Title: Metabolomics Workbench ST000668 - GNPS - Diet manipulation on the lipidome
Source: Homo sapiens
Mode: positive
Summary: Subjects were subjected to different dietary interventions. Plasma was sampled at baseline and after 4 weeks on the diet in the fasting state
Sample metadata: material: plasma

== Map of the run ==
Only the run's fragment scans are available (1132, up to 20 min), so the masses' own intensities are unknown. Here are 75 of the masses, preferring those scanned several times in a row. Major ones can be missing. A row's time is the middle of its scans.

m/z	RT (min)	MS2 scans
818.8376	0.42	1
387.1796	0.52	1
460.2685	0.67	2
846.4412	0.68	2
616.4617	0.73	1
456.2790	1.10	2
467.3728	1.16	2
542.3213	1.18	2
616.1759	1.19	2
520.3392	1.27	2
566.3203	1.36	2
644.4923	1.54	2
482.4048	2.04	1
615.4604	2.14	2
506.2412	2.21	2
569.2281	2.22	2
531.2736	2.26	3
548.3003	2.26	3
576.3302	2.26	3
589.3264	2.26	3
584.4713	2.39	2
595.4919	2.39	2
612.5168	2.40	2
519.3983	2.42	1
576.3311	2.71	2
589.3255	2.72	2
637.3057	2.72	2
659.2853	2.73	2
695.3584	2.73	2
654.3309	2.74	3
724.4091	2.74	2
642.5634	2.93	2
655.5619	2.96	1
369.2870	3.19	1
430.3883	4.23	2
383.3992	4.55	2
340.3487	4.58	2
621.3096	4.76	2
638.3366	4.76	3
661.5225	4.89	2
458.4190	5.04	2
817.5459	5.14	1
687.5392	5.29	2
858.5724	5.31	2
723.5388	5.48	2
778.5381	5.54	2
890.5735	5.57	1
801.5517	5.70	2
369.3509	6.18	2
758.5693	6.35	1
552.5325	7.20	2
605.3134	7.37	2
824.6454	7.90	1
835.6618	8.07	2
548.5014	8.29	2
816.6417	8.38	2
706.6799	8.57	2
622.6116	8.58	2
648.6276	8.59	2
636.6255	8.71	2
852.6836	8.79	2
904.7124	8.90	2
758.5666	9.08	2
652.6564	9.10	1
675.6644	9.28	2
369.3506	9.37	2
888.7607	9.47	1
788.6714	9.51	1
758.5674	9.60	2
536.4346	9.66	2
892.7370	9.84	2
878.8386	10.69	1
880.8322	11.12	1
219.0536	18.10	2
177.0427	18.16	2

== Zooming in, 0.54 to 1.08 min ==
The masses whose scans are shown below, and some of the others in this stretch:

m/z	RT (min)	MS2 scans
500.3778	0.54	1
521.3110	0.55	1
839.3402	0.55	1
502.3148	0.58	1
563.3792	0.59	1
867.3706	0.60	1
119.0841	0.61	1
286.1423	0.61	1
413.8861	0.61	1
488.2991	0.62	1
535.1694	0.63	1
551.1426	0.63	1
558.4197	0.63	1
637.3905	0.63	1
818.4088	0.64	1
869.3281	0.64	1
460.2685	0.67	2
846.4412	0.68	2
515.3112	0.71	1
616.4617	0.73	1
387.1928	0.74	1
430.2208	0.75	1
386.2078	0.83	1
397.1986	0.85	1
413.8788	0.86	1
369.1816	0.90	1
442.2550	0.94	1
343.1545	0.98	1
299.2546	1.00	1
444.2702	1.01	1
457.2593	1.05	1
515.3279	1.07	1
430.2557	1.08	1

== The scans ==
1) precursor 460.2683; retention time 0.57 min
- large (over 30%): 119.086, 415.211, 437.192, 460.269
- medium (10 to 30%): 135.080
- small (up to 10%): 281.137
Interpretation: Tentative composition C26H38NO6+. Confidence 0.59.
Peak assignments: 460.269 = C26H38NO6+ (precursor); 415.211 = C24H31O6+; 281.137 = C15H21O5+; 135.080 = C9H11O+; 119.086 = C9H11+

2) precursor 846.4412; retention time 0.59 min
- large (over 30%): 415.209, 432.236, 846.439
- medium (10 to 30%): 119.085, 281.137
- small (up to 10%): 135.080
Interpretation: Tentative composition C48H64NO12+. This ion alone may not settle the call. Confidence 0.76.
Peak assignments: 846.439 = C48H64NO12+ (precursor); 432.236 = C24H34NO6+; 415.209 = C24H31O6+; 281.137 = C15H21O5+; 135.080 = C9H11O+; 119.085 = C9H11+

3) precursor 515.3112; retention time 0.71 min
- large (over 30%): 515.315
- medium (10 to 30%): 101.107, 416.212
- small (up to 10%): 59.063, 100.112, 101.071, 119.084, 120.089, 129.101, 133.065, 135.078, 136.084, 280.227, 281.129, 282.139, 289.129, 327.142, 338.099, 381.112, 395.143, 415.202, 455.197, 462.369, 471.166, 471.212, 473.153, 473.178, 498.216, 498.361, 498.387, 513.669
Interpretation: Low-mass fragments fit 101.107 C5H13N2+, 101.071 C4H9N2O+, 100.112 C6H14N+.

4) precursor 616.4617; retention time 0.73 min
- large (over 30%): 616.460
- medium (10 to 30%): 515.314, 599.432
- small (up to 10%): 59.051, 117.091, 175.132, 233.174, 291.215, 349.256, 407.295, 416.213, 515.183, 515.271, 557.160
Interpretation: Tentatively PPG (10), CC(O)COC(C)COC(C)COC(C)COC(C)COC(C)COC(C)COC(C)COC(C)COC(C)CO (C30H62O11, [M+NH4]+). A better scan would help confirm this. Confidence 0.63.
Peak assignments: 616.460 = C30H66NO11+ (precursor); 599.432 = C30H63O11+; 291.215 = C15H31O5+; 233.174 = C12H25O4+; 175.132 = C9H19O3+
Chance of each structure for C30H62O11 [M+NH4]+: 63% PPG (10), CC(O)COC(C)COC(C)COC(C)COC(C)COC(C)COC(C)COC(C)COC(C)COC(C)CO; 37% something else

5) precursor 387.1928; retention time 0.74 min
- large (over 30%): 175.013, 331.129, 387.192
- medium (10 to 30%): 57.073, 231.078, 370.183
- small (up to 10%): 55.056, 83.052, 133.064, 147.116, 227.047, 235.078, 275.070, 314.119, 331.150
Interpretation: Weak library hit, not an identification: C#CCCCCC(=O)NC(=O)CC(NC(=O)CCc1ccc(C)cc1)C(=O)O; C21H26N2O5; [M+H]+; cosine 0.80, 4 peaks. Mass differences fit C4H8 to 331.129. Low-mass fragments fit 147.116 C11H15+.

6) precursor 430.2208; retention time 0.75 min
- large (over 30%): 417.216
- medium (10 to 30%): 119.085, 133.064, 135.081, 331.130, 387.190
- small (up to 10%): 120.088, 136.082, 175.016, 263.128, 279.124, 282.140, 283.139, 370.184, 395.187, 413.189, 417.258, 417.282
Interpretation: Low-mass fragments fit 135.081 C9H11O+, 119.085 C9H11+.

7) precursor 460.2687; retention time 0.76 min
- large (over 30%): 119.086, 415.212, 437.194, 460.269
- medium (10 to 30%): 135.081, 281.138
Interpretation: Tentative composition C26H38NO6+. Confidence 0.59.
Peak assignments: 460.269 = C26H38NO6+ (precursor); 415.212 = C24H31O6+; 281.138 = C15H21O5+; 135.081 = C9H11O+; 119.086 = C9H11+

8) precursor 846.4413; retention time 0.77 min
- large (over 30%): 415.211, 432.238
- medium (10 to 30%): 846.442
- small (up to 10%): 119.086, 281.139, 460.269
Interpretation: Tentative composition C48H64NO12+. This ion alone may not settle the call. Confidence 0.70.
Peak assignments: 846.442 = C48H64NO12+ (precursor); 460.269 = C26H38NO6+; 432.238 = C24H34NO6+; 415.211 = C24H31O6+; 281.139 = C15H21O5+; 119.086 = C9H11+

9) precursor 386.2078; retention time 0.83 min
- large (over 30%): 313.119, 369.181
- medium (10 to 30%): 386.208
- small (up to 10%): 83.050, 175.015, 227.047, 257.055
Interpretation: Tentative composition C19H33NO5P+. Confidence 0.57.
Peak assignments: 386.208 = C19H33NO5P+ (precursor); 369.181 = C19H30O5P+; 313.119 = C15H22O5P+; 257.055 = C11H14O5P+; 175.015 = C6H8O4P+

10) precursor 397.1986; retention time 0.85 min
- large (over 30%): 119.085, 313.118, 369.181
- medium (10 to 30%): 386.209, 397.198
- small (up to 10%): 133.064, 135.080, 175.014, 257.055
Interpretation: Ion formula C24H29O5+; adduct and structure open. A better scan would help confirm this. Some main peaks are unassigned, so the spectrum may be mixed.

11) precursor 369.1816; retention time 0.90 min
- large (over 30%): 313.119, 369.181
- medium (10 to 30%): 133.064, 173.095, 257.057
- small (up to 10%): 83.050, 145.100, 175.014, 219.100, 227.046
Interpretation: Tentative composition C21H25N2O4+. Confidence 0.73.
Peak assignments: 369.181 = C21H25N2O4+ (precursor); 313.119 = C17H17N2O4+; 257.057 = C13H9N2O4+; 173.095 = C12H13O+; 145.100 = C11H13+; 133.064 = C9H9O+; 83.050 = C5H7O+

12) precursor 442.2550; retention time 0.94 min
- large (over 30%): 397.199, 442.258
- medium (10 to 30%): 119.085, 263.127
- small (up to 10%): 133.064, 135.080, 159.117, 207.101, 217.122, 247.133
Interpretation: Tentative composition C26H36NO5+. Confidence 0.56.
Peak assignments: 442.258 = C26H36NO5+ (precursor); 397.199 = C24H29O5+; 263.127 = C15H19O4+; 247.133 = C15H19O3+; 217.122 = C14H17O2+; 207.101 = C12H15O3+; 135.080 = C9H11O+; 133.064 = C9H9O+; 119.085 = C9H11+

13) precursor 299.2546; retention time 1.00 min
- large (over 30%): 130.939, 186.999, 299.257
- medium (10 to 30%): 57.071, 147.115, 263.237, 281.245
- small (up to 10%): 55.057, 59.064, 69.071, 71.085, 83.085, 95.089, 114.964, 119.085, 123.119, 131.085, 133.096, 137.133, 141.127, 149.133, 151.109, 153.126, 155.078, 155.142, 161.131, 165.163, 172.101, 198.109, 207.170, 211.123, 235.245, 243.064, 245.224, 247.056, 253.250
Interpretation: Mass differences fit H2O to 281.245, CH2O2 to 253.250, 3 H2O to 245.224. Low-mass fragments fit 83.085 C6H11+, 71.085 C5H11+.

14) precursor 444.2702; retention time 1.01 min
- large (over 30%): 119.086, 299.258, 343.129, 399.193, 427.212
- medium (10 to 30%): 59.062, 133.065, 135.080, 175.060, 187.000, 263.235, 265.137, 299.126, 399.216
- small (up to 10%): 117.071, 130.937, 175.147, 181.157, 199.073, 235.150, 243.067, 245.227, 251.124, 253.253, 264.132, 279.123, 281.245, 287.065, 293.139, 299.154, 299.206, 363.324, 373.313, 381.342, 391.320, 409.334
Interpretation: Low-mass fragments fit 119.086 C9H11+, 117.071 C9H9+.

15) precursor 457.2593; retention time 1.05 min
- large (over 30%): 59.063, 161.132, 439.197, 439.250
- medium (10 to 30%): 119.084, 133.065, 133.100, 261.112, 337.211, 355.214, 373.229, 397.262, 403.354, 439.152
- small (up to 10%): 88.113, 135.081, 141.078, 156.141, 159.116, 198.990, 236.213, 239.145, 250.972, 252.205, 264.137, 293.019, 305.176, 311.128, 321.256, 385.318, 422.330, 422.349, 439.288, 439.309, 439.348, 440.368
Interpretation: Mass differences fit H2O to 439.250. Low-mass fragments fit 161.132 C12H17+, 135.081 C9H11O+, 88.113 C5H14N+.

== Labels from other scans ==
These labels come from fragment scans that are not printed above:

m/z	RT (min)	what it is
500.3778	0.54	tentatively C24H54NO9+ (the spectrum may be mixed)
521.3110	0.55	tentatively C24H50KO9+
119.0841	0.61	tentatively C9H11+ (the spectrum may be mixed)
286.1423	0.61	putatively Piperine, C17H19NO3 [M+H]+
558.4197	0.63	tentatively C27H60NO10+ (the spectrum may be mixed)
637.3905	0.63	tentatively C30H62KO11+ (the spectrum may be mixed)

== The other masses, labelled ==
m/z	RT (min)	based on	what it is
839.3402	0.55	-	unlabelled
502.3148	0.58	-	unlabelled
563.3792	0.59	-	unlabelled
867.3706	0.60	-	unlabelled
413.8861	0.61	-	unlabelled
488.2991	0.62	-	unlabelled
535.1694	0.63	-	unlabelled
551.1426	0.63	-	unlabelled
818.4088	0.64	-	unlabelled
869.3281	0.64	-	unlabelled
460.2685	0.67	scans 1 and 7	tentatively C26H38NO6+
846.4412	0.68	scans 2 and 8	tentatively C48H64NO12+
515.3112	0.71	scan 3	unlabelled
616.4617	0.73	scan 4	tentatively PPG (10), C30H62O11 [M+NH4]+, usually a lab contaminant
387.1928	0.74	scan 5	unlabelled
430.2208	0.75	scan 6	unlabelled
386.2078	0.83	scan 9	tentatively C19H33NO5P+
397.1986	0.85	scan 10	probably C24H29O5+ (the spectrum may be mixed)
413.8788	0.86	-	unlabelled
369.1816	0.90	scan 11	tentatively C21H25N2O4+
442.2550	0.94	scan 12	tentatively C26H36NO5+
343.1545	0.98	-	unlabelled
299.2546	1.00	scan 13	unlabelled
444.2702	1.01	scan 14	unlabelled
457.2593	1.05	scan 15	unlabelled
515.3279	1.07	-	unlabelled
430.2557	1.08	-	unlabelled